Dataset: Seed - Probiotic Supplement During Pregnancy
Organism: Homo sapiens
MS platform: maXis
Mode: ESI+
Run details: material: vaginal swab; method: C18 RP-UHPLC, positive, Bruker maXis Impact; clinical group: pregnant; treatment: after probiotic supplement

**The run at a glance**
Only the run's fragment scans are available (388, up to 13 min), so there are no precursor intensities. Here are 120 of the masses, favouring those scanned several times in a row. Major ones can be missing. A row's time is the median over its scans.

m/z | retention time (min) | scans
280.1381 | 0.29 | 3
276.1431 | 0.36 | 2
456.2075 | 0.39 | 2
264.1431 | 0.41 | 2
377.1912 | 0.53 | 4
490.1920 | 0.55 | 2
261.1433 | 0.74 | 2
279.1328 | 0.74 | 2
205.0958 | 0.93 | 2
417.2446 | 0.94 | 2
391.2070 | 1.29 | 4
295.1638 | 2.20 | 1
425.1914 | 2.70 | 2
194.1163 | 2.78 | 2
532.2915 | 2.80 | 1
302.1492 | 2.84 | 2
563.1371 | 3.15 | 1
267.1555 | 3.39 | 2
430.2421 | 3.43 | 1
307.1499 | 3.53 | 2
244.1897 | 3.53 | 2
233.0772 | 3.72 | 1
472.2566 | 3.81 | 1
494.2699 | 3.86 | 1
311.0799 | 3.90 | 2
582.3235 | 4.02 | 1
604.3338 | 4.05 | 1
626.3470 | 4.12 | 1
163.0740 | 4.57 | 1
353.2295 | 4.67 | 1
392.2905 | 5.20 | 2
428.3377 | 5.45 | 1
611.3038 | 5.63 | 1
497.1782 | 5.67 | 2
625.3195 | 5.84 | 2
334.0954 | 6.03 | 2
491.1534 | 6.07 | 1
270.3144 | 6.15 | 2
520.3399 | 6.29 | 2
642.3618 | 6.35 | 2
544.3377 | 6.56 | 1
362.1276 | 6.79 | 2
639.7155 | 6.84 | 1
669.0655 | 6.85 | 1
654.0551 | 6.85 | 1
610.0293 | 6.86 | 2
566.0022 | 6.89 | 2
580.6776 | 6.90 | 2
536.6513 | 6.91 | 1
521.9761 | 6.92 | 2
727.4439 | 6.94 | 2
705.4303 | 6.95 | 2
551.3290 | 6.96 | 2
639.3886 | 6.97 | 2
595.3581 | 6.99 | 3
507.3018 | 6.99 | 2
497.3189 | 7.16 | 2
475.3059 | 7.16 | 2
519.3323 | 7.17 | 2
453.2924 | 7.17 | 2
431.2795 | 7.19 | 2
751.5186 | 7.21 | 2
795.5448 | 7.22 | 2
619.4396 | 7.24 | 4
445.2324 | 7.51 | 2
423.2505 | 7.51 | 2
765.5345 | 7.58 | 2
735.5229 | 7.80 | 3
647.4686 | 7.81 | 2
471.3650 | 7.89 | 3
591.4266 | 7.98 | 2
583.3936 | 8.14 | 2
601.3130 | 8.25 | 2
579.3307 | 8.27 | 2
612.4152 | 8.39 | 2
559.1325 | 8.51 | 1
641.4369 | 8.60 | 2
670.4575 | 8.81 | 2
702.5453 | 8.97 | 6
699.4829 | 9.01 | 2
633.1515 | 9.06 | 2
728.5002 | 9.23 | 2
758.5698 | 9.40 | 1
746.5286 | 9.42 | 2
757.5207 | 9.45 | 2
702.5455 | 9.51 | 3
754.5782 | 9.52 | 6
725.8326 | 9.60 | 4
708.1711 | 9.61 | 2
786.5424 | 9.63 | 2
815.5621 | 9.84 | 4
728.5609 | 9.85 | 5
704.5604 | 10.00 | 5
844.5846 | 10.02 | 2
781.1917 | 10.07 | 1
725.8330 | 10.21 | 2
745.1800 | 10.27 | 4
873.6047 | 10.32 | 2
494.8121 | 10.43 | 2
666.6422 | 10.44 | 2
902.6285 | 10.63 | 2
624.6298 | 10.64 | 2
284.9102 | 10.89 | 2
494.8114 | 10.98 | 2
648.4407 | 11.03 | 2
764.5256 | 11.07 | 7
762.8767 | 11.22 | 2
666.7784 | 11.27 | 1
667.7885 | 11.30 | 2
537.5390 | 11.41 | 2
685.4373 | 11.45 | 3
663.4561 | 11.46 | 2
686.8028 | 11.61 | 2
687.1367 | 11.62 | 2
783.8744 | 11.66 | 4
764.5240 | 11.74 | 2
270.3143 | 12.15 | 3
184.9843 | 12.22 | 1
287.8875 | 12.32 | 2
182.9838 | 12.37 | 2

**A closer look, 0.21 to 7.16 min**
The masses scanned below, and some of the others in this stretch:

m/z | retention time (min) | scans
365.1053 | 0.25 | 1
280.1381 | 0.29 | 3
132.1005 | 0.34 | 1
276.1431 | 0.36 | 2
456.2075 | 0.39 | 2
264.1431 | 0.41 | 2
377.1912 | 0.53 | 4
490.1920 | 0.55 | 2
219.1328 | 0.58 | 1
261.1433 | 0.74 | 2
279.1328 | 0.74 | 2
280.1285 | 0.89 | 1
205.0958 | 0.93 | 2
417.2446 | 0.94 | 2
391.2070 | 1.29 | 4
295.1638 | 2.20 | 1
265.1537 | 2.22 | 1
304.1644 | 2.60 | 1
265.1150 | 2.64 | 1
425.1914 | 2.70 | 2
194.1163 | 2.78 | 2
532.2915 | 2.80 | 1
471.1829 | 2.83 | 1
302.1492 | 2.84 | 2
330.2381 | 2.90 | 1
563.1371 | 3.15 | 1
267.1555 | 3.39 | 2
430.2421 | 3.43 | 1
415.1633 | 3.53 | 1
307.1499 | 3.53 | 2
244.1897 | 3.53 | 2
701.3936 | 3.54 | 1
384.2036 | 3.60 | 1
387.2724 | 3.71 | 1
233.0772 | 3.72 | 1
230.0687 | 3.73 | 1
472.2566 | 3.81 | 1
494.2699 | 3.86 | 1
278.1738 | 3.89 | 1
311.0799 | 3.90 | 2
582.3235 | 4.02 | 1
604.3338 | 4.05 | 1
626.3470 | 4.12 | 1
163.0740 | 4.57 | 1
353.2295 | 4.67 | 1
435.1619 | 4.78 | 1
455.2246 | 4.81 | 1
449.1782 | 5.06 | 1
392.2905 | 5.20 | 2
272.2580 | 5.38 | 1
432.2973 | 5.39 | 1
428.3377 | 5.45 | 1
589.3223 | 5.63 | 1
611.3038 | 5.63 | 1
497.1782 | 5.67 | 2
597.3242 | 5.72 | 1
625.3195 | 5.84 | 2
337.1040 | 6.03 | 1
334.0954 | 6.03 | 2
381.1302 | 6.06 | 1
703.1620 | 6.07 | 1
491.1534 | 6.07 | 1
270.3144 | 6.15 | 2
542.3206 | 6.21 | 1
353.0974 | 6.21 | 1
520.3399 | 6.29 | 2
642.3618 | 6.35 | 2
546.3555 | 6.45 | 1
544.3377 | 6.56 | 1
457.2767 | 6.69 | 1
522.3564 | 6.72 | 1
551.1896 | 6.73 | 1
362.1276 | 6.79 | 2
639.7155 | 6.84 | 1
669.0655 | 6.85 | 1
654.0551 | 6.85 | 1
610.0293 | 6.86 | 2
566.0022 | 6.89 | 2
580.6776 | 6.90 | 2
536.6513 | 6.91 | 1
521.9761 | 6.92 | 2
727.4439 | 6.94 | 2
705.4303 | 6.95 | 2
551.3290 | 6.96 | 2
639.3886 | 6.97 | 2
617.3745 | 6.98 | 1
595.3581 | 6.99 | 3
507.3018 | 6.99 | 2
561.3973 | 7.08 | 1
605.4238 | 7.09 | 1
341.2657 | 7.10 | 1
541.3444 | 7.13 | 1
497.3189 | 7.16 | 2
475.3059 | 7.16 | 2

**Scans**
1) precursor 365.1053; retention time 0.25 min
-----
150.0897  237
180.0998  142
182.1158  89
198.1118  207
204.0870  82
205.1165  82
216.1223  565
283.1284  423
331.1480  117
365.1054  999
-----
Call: Best ion formula, uncertain: C12H22NaO11+. This scan alone may not settle the call.

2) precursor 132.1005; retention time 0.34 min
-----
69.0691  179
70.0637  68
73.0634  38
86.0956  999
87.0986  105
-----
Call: Likely formula C6H13NO2 ([M+H]+, ion C6H14NO2+). Estimated probability 0.75. Likely class: Carboxylic acids and derivatives.
Assigned peaks:
- 86.0956 C5H12N+ (loss of CH2O2)
- 70.0637 C4H8N+ (loss of C2H6O2)
- 69.0691 C5H9+ (loss of CH5NO2)
Ranked candidates for C6H13NO2 [M+H]+:
- 0.18 Isoleucine, CCC(C)C(N)C(=O)O
- 0.08 Leucine, CC(C)CC(N)C(=O)O
- 0.05 Norleucine, CCCCC(N)C(=O)O
- 0.69 none of these

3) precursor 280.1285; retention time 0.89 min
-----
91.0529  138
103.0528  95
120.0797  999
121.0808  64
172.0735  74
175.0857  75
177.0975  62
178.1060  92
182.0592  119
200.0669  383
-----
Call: [M+H]+ of C13H17N3O4; probably asparaginyl-phenylalanine, NC(=O)CC(N)C(=O)NC(Cc1ccccc1)C(=O)O or a near isomer. Estimated probability 0.75. Likely class: Carboxylic acids and derivatives.
Assigned peaks:
- 182.0592 C12H8NO+
- 175.0857 C10H11N2O+
- 172.0735 C11H10NO+
- 120.0797 C8H10N+
- 103.0528 C8H7+
- 91.0529 C7H7+

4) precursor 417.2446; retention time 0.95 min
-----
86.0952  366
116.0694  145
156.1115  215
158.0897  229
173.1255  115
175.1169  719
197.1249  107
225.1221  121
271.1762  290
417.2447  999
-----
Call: Likely formula C17H32N6O6 ([M+H]+, ion C17H33N6O6+). Estimated probability 0.89. Likely class: Polypeptides.
Assigned peaks:
- 417.2447 C17H33N6O6+ precursor
- 225.1221 C11H17N2O3+
- 175.1169 C6H15N4O2+
- 156.1115 C7H14N3O+
- 116.0694 C5H10NO2+
- 86.0952 C5H12N+

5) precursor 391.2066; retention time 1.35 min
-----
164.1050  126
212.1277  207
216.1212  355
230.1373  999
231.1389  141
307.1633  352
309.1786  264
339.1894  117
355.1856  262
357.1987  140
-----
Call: Likely formula C17H30N2O8 ([M+H]+, ion C17H31N2O8+). Estimated probability 0.89. Likely class: Carboxylic acids and derivatives.
Assigned peaks:
- 355.1856 C17H27N2O6+ (loss of 2 H2O)
- 309.1786 C16H25N2O4+
- 307.1633 C16H23N2O4+
- 230.1373 C11H20NO4+
- 216.1212 C10H18NO4+
- 212.1277 C11H18NO3+
- 164.1050 C10H14NO+
Ranked candidates for C17H30N2O8 [M+H]+:
- 0.17 CC(C)CC(NCC(=O)C(O)C(O)C(O)CO)C(=O)N1CCCC1C(=O)O (in silico)
- 0.03 CCC(C)C(NCC(=O)C(O)C(O)C(O)CO)C(=O)N1CCCC1C(=O)O (in silico)
- 0.80 none of these

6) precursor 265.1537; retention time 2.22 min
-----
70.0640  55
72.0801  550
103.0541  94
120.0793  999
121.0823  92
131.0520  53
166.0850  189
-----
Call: Likely formula C14H20N2O3 ([M+H]+, ion C14H21N2O3+). Estimated probability 1.00. Likely class: Carboxylic acids and derivatives.
Assigned peaks:
- 166.0850 C9H12NO2+ (loss of C5H9NO)
- 120.0793 C8H10N+
- 103.0541 C8H7+
- 72.0801 C4H10N+
- 70.0640 C4H8N+
Ranked candidates for C14H20N2O3 [M+H]+:
- 0.10 Valylphenylalanine, CC(C)C(N)C(=O)NC(Cc1ccccc1)C(=O)O
- 0.90 none of these

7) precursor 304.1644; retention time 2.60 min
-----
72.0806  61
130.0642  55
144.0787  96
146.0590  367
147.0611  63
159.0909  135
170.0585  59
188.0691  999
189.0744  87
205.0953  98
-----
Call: Tentatively Val-trp, CC(C)C(N)C(=O)NC(Cc1c[nH]c2ccccc12)C(=O)O or a related isomer (C16H21N3O3, [M+H]+). Estimated probability 0.63. Likely class: Carboxylic acids and derivatives.
Assigned peaks:
- 205.0953 C11H13N2O2+ (loss of C5H9NO)
- 188.0691 C11H10NO2+
- 170.0585 C11H8NO+
- 159.0909 C10H11N2+
- 146.0590 C9H8NO+
- 144.0787 C10H10N+
- 130.0642 C9H8N+
- 72.0806 C4H10N+

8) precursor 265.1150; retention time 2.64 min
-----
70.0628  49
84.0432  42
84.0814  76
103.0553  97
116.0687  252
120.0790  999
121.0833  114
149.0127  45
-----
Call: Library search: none. Tentative formulas, best first: C8H17N4O6+, score 0.11. By mass alone: 116.0687 C5H10NO2+, 84.0814 C5H10N+.

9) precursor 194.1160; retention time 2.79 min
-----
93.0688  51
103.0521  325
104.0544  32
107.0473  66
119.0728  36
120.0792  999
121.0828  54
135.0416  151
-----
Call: [M+H]+ of C11H15NO2; best candidate, uncertain: Ethyl L-phenylalanate, CCOC(=O)C(N)Cc1ccccc1. Estimated probability 0.63. Likely class: Carboxylic acids and derivatives.
Assigned peaks:
- 135.0416 C8H7O2+ (loss of C3H9N)
- 120.0792 C8H10N+ (loss of C3H6O2)
- 107.0473 C7H7O+ (loss of C4H9NO)
- 103.0521 C8H7+ (loss of C3H9NO2)
- 93.0688 C7H9+
Ranked candidates for C11H15NO2 [M+H]+:
- 0.63 Ethyl L-phenylalanate, CCOC(=O)C(N)Cc1ccccc1
- 0.37 none of these

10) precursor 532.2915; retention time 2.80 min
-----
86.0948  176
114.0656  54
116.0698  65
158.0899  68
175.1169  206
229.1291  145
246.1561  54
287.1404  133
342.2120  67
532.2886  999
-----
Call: Best ion formula, uncertain: C22H42N7O6S+. Estimated probability 0.66.
Assigned peaks:
- 532.2886 C22H42N7O6S+ precursor
- 175.1169 C6H15N4O2+
- 158.0899 C6H12N3O2+
- 116.0698 C5H10NO2+
- 114.0656 C4H8N3O+
- 86.0948 C5H12N+

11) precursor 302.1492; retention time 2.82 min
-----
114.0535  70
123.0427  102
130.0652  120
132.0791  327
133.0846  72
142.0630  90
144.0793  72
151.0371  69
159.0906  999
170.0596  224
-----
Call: [M+H]+ of C16H19N3O3; probably trp-pro, NC(Cc1c[nH]c2ccccc12)C(=O)N1CCCC1C(=O)O or a near isomer. Estimated probability 0.84. Likely class: Carboxylic acids and derivatives.
Assigned peaks:
- 170.0596 C11H8NO+
- 159.0906 C10H11N2+
- 151.0371 C8H7O3+
- 144.0793 C10H10N+
- 142.0630 C10H8N+
- 132.0791 C9H10N+
- 130.0652 C9H8N+
- 123.0427 C7H7O2+
- 114.0535 C5H8NO2+

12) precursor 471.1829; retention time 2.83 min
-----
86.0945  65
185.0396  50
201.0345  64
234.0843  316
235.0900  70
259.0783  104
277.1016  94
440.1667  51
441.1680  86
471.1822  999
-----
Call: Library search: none. No formula scored well. Losses from the precursor: CH2O to 441.1680. By mass alone: 86.0945 C5H12N+. Often a marker: 86.0945 (leucine or isoleucine immonium); isomers are possible.

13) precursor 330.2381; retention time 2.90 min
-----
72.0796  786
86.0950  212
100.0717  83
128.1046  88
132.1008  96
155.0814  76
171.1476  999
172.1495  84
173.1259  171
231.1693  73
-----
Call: Likely formula C16H31N3O4 ([M+H]+, ion C16H32N3O4+). Estimated probability 0.96.
Assigned peaks:
- 231.1693 C11H23N2O3+ (loss of C5H9NO)
- 173.1259 C8H17N2O2+
- 171.1476 C9H19N2O+
- 155.0814 C7H11N2O2+
- 132.1008 C6H14NO2+
- 128.1046 C7H14NO+
- 86.0950 C5H12N+
- 72.0796 C4H10N+
Ranked candidates for C16H31N3O4 [M+H]+:
- 0.29 Val-Val-Leu, CC(C)CC(NC(=O)C(NC(=O)C(N)C(C)C)C(C)C)C(=O)O
- 0.18 Val-Val-Ile, CCC(C)C(NC(=O)C(NC(=O)C(N)C(C)C)C(C)C)C(=O)O
- 0.53 none of these

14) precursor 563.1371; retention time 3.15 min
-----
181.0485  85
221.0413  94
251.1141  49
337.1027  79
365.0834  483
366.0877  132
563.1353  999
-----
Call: Tentatively COc1cc(C(=O)OCC2OC(Oc3c(OC)cc(C(=O)O)cc3OC)C(O)C(O)C2O)cc(OC)c1O or a related isomer (C24H28O14, [M+Na]+). Estimated probability 0.52. Likely class: Tannins.
Assigned peaks:
- 563.1353 C24H28NaO14+ precursor
- 181.0485 C9H9O4+
Ranked candidates for C24H28O14 [M+Na]+:
- 0.34 COc1cc(C(=O)OCC2OC(Oc3c(OC)cc(C(=O)O)cc3OC)C(O)C(O)C2O)cc(OC)c1O
- 0.14 COc1cc(C(=O)OCC2OC(OC(=O)c3cc(OC)c(O)c(OC)c3)C(O)C(O)C2O)cc(OC)c1O
- 0.52 none of these

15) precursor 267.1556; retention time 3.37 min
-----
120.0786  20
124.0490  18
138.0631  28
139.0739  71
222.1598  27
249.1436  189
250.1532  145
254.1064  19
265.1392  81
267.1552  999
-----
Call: Likely formula C13H24O4 ([M+Na]+, ion C13H24NaO4+). This scan alone may not settle the call. Estimated probability 0.80.
Assigned peaks:
- 267.1552 C13H24NaO4+ precursor
- 249.1436 C13H22NaO3+ (loss of H2O)
- 139.0739 C8H11O2+
Ranked candidates for C13H24O4 [M+Na]+:
- 0.33 Brassylic acid, O=C(O)CCCCCCCCCCCC(=O)O
- 0.03 7-Megastigmene-3,5,6,9-tetraol, CC(O)C=CC1(O)C(C)(C)CC(O)CC1(C)O
- 0.64 none of these

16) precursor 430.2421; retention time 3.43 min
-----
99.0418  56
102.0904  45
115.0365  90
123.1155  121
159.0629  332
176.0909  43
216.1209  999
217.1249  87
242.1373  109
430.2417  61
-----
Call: Likely COC(=O)CCC(=O)OCCN1C(C)(C)CC(OC(=O)CCC(=O)OC)CC1(C)C (C21H35NO8, [M+H]+). Estimated probability 0.78. Likely class: Carboxylic acids and derivatives.
Assigned peaks:
- 430.2417 C21H36NO8+ precursor
- 242.1373 C12H20NO4+
- 216.1209 C10H18NO4+
- 176.0909 C7H14NO4+
- 159.0629 C7H11O4+ (piece *CCOC(=O)CCC(=O)OC)
- 123.1155 C9H15+
- 115.0365 C5H7O3+ (piece *C(=O)CCC(=O)OC)
- 102.0904 C5H12NO+
- 99.0418 C5H7O2+
Ranked candidates for C21H35NO8 [M+H]+:
- 0.78 COC(=O)CCC(=O)OCCN1C(C)(C)CC(OC(=O)CCC(=O)OC)CC1(C)C
- 0.22 none of these

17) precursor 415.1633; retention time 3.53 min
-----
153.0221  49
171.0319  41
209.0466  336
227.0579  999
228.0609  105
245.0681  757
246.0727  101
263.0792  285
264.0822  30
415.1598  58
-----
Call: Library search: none. Tentative formulas, best first: C20H23N4O6+, score 0.11; C23H22F3N2O2+, score 0.09.

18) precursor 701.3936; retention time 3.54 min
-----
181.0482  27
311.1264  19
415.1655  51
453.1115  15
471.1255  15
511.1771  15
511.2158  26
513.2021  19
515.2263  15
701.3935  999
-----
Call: Composition C30H62NaO16+; not identified further. Another ion of the same compound would help confirm this.

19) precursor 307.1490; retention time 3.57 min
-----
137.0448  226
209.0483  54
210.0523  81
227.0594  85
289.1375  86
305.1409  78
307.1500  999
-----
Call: Best ion formula, uncertain: C15H24NaO5+. This scan alone may not settle the call. Estimated probability 0.84.
Assigned peaks:
- 307.1500 C15H24NaO5+ precursor
- 289.1375 C15H22NaO4+ (loss of H2O)
- 137.0448 C4H9O5+

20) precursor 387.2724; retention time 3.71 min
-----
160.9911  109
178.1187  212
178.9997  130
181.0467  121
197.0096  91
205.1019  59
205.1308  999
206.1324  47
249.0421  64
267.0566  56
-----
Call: Best ion formula, uncertain: C20H36N4NaO2+. Estimated probability 0.55.
Assigned peaks:
- 205.1019 C8H14N4NaO+
- 178.1187 C9H17NNaO+

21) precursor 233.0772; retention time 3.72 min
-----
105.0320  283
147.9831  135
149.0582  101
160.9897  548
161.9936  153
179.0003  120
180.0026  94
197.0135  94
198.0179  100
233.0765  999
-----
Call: Composition C11H14NaO4+; not identified further.

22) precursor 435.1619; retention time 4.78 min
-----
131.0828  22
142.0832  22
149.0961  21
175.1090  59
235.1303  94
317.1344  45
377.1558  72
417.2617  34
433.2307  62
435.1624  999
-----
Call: Best ion formula, uncertain: C20H28NaO9+. This scan alone may not settle the call. Estimated probability 0.73.
Assigned peaks:
- 435.1624 C20H28NaO9+ precursor
- 149.0961 C10H13O+

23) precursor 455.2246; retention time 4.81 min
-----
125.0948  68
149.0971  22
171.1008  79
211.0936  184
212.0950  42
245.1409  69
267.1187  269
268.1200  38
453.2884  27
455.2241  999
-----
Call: Best ion formula, uncertain: C21H36NaO9+.
Assigned peaks:
- 455.2241 C21H36NaO9+ precursor
- 171.1008 C9H15O3+
- 125.0948 C8H13O+

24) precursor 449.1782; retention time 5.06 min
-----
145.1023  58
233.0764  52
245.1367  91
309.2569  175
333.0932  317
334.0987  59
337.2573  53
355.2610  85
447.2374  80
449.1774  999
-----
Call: Best ion formula, uncertain: C21H30NaO9+. This scan alone may not settle the call. Estimated probability 0.72.
Assigned peaks:
- 449.1774 C21H30NaO9+ precursor
- 333.0932 C15H18NaO7+
- 245.1367 C12H21O5+

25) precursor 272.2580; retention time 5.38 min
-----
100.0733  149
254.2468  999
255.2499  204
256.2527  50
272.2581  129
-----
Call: Likely formula C16H33NO2 ([M+H]+, ion C16H34NO2+). Estimated probability 0.81.
Assigned peaks:
- 272.2581 C16H34NO2+ precursor
- 254.2468 C16H32NO+ (loss of H2O)
- 100.0733 C5H10NO+
Ranked candidates for C16H33NO2 [M+H]+:
- 0.11 CCCCCCCCCCCCN1CCOC(O)C1 (in silico)
- 0.89 none of these

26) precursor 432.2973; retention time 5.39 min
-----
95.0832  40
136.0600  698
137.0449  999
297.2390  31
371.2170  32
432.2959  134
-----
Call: Likely formula C23H37N5O3 ([M+H]+, ion C23H38N5O3+). Estimated probability 0.89. Likely class: Imidazopyrimidines. This scan alone may not settle the call.
Assigned peaks:
- 432.2959 C23H38N5O3+ precursor
- 137.0449 C5H5N4O+
- 136.0600 C5H6N5+
- 95.0832 C7H11+
Ranked candidates for C23H37N5O3 [M+H]+:
- 0.10 O=C(O)CCCCCCCCCCCCCCCCC(=O)Nc1ncnc2nc[nH]c12 (in silico)
- 0.04 9-(6-aminopurin-9-yl)-8-oxooctadecanoic acid, CCCCCCCCCC(C(=O)CCCCCCC(=O)O)n1cnc2c(N)ncnc21
- 0.03 10-(6-aminopurin-9-yl)-8-oxooctadecanoic acid, CCCCCCCCC(CC(=O)CCCCCCC(=O)O)n1cnc2c(N)ncnc21
- 0.83 none of these

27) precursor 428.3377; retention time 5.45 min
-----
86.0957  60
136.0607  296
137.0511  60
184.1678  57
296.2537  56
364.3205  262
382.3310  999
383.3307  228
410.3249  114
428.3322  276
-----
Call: Composition C24H46NO5+; not identified further. This scan alone may not settle the call. Estimated probability 0.91.
Assigned peaks:
- 428.3322 C24H46NO5+ precursor
- 410.3249 C24H44NO4+ (loss of H2O)
- 382.3310 C23H44NO3+ (loss of CH2O2)
- 364.3205 C23H42NO2+ (loss of CH2O2 + H2O)
- 296.2537 C18H34NO2+
- 184.1678 C11H22NO+
- 136.0607 C4H10NO4+
- 86.0957 C5H12N+

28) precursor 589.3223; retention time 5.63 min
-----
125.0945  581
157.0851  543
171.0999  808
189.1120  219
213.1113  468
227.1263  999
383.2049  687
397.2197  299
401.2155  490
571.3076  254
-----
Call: Best ion formula, uncertain: C29H49O12+.
Assigned peaks:
- 571.3076 C29H47O11+ (loss of H2O)
- 401.2155 C20H33O8+
- 397.2197 C21H33O7+
- 383.2049 C20H31O7+
- 227.1263 C12H19O4+
- 213.1113 C11H17O4+
- 189.1120 C9H17O4+
- 171.0999 C9H15O3+
- 157.0851 C8H13O3+
- 125.0945 C8H13O+

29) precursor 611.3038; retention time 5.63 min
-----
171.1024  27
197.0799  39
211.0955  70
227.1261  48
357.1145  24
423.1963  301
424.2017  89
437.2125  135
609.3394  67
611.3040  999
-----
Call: Likely formula C29H48O12 ([M+Na]+, ion C29H48NaO12+). Estimated probability 0.80.
Assigned peaks:
- 611.3040 C29H48NaO12+ precursor
- 227.1261 C12H19O4+
- 211.0955 C11H15O4+
- 197.0799 C10H13O4+

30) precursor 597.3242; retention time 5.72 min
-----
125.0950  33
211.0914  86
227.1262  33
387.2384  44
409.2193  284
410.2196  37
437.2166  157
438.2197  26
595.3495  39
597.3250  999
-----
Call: Best ion formula, uncertain: C29H50NaO11+.
Assigned peaks:
- 597.3250 C29H50NaO11+ precursor
- 387.2384 C20H35O7+
- 227.1262 C12H19O4+
- 211.0914 C9H16NaO4+
- 125.0950 C8H13O+

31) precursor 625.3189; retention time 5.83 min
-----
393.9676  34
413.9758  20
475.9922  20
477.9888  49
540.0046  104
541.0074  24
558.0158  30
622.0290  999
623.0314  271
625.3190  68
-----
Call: Composition C30H50NaO12+; not identified further. Another ion of the same compound would help confirm this. Much of the strong signal is not assigned to this ion.

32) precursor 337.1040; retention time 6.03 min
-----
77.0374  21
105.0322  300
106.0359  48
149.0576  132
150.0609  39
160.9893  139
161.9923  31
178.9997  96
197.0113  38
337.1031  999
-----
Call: Likely Diethylene glycol dibenzoate, O=C(OCCOCCOC(=O)c1ccccc1)c1ccccc1 (C18H18O5, [M+Na]+). Estimated probability 0.86. Likely class: Benzene and substituted derivatives.
Assigned peaks:
- 337.1031 C18H18NaO5+ precursor
- 105.0322 C7H5O+ benzoyl
- 77.0374 C6H5+ phenyl
Ranked candidates for C18H18O5 [M+Na]+:
- 0.86 Diethylene glycol dibenzoate, O=C(OCCOCCOC(=O)c1ccccc1)c1ccccc1
- 0.14 none of these

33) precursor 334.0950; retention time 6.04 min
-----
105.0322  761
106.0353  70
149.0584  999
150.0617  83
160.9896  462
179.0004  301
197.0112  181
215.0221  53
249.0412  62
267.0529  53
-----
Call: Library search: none. Tentative formulas, best first: C15H17N3O4P+, score 0.10.

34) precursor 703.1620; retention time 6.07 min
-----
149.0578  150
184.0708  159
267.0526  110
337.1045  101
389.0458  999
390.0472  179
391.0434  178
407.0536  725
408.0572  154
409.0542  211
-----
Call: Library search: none. Tentative formulas, best first: C28H35N2O17S+, score 0.08.

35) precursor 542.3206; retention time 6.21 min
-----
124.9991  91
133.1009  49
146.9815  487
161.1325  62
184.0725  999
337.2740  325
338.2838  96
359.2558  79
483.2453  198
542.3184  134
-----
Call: Best ion formula, uncertain: C26H50NNaO7P+. Estimated probability 0.87. Likely class: Glycerophospholipids.
Assigned peaks:
- 542.3184 C26H50NNaO7P+ precursor
- 483.2453 C23H41NaO7P+ (loss of C3H9N)
- 338.2838 C24H36N+
- 161.1325 C12H17+
- 133.1009 C10H13+

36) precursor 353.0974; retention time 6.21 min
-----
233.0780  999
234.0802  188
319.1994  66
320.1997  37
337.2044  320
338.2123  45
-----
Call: Likely formula C18H18O6 ([M+Na]+, ion C18H18NaO6+). Estimated probability 0.74.
Ranked candidates for C18H18O6 [M+Na]+:
- 0.07 4-(2-hydroxybenzoyl)oxybutyl 2-hydroxybenzoate, O=C(OCCCCOC(=O)c1ccccc1O)c1ccccc1O (in silico)
- 0.05 3-(2-hydroxybenzoyl)oxybutyl 2-hydroxybenzoate, CC(CCOC(=O)c1ccccc1O)OC(=O)c1ccccc1O
- 0.88 none of these

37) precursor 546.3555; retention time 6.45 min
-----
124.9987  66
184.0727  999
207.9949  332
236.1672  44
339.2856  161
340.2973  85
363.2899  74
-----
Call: A weak lead: LPC 20:3, C28H52NO7P, [M+H]+. Estimated probability 0.59.
Assigned peaks:
- 339.2856 C21H39O3+
- 124.9987 C2H6O4P+

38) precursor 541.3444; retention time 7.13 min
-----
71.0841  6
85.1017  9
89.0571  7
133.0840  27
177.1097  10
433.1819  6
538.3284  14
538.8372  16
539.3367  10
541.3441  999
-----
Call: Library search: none. No formula scored well. By mass alone: 89.0571 C4H9O2+, 85.1017 C6H13+, 71.0841 C5H11+. Often a marker: 89.0571 (polyethylene glycol unit); isomers are possible.

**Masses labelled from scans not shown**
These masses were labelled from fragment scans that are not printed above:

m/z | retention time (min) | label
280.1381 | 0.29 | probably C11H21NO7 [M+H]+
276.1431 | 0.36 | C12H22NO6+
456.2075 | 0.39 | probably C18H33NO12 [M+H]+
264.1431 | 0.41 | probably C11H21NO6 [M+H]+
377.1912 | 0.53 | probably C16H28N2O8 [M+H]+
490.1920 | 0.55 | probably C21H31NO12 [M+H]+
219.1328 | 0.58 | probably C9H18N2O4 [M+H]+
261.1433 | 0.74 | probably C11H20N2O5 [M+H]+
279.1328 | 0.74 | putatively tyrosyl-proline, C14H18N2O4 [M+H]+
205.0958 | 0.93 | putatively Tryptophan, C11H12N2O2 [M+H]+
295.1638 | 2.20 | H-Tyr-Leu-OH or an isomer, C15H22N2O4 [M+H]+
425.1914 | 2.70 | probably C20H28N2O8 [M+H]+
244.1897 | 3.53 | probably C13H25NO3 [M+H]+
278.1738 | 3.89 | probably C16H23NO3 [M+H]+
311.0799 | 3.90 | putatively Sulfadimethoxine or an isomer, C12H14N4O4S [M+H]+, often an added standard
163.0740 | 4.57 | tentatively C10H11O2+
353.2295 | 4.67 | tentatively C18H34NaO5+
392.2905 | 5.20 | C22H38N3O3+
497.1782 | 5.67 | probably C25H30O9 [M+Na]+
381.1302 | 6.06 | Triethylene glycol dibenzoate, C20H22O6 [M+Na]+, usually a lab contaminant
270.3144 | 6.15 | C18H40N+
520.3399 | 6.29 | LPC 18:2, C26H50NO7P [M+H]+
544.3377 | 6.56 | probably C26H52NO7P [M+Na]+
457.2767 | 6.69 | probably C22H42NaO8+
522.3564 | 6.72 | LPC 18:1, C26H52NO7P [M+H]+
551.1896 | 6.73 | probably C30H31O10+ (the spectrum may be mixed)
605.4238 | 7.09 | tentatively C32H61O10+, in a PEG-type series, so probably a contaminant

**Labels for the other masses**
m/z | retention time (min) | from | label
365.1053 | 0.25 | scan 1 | tentatively C12H22NaO11+
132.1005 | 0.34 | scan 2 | probably C6H13NO2 [M+H]+
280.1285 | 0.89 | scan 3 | likely asparaginyl-phenylalanine or an isomer, C13H17N3O4 [M+H]+
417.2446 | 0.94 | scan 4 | probably C17H32N6O6 [M+H]+
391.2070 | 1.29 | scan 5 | probably C17H30N2O8 [M+H]+
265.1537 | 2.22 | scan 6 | probably C14H20N2O3 [M+H]+
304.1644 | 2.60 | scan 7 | tentatively Val-trp or an isomer, C16H21N3O3 [M+H]+
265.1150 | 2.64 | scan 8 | unassigned
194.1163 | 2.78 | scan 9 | tentatively Ethyl L-phenylalanate, C11H15NO2 [M+H]+
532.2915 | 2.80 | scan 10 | tentatively C22H42N7O6S+
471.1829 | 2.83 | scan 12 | unassigned
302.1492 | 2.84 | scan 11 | likely trp-pro or an isomer, C16H19N3O3 [M+H]+
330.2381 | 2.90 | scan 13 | probably C16H31N3O4 [M+H]+
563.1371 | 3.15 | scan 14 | tentatively COc1cc(C(=O)OCC2OC(Oc3c(OC)cc(C(=O)O)cc3OC)C(O)C(O)C2O)cc(OC)c1O or an isomer, C24H28O14 [M+Na]+
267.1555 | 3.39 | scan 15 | probably C13H24O4 [M+Na]+
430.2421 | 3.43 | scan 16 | likely COC(=O)CCC(=O)OCCN1C(C)(C)CC(OC(=O)CCC(=O)OC)CC1(C)C, C21H35NO8 [M+H]+, usually a lab contaminant
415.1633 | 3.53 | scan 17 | unassigned
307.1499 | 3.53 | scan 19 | tentatively C15H24NaO5+
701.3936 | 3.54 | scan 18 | probably C30H62NaO16+
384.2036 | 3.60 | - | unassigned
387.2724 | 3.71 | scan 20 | tentatively C20H36N4NaO2+
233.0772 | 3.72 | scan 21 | probably C11H14NaO4+
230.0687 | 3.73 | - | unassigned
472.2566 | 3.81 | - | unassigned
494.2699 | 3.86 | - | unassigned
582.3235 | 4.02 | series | probably a PEG-type polymer or detergent, one of a series 44.026 Da apart in neutral mass
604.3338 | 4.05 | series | probably a PEG-type polymer or detergent, one of a series 44.026 Da apart in neutral mass
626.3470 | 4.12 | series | probably a PEG-type polymer or detergent, one of a series 44.026 Da apart in neutral mass
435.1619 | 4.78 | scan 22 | tentatively C20H28NaO9+
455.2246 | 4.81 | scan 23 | tentatively C21H36NaO9+
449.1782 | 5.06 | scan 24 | tentatively C21H30NaO9+
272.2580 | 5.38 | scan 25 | probably C16H33NO2 [M+H]+
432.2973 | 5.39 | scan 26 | probably C23H37N5O3 [M+H]+
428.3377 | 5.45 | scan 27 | probably C24H46NO5+
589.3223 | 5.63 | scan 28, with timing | probably [M+H]+ of the molecule that gives 611.3038 (C29H48O12)
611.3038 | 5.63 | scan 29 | probably C29H48O12 [M+Na]+
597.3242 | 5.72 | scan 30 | tentatively C29H50NaO11+
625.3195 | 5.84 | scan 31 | probably C30H50NaO12+ (the spectrum may be mixed)
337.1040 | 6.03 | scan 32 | likely Diethylene glycol dibenzoate, C18H18O5 [M+Na]+, usually a lab contaminant
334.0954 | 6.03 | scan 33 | unassigned
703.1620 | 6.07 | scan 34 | unassigned
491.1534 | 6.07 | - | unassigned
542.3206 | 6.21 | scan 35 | tentatively C26H50NNaO7P+
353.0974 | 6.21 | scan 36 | probably C18H18O6 [M+Na]+
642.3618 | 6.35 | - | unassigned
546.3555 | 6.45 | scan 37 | tentatively LPC 20:3, C28H52NO7P [M+H]+
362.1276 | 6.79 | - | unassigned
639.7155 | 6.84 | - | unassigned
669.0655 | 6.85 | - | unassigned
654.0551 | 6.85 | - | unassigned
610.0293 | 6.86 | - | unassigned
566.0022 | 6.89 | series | probably a PEG-type polymer or detergent, one of a series 44.026 Da apart in neutral mass
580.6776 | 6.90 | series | probably a PEG-type polymer or detergent, one of a series 44.026 Da apart in neutral mass
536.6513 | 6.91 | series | probably a PEG-type polymer or detergent, one of a series 44.026 Da apart in neutral mass
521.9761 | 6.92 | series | probably a PEG-type polymer or detergent, one of a series 44.026 Da apart in neutral mass
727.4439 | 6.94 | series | probably a PEG-type polymer or detergent, one of a series 44.026 Da apart in neutral mass
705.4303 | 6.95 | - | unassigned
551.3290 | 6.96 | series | probably a PEG-type polymer or detergent, one of a series 44.026 Da apart in neutral mass
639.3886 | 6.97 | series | probably a PEG-type polymer or detergent, one of a series 44.026 Da apart in neutral mass
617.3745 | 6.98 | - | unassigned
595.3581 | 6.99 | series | probably a PEG-type polymer or detergent, one of a series 44.026 Da apart in neutral mass
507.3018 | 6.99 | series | probably a PEG-type polymer or detergent, one of a series 44.026 Da apart in neutral mass
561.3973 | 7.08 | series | probably a PEG-type polymer or detergent, one of a series 44.026 Da apart in neutral mass
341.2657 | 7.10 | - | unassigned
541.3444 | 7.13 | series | probably a PEG-type polymer or detergent, one of a series 44.026 Da apart in neutral mass
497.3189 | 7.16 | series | probably a PEG-type polymer or detergent, one of a series 44.026 Da apart in neutral mass
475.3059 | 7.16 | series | probably a PEG-type polymer or detergent, one of a series 44.026 Da apart in neutral mass

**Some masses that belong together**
- At 5.63 min, 2 masses probably come from one molecule, C29H48O12: 611.3038 [M+Na]+ and 589.3223 [M+H]+.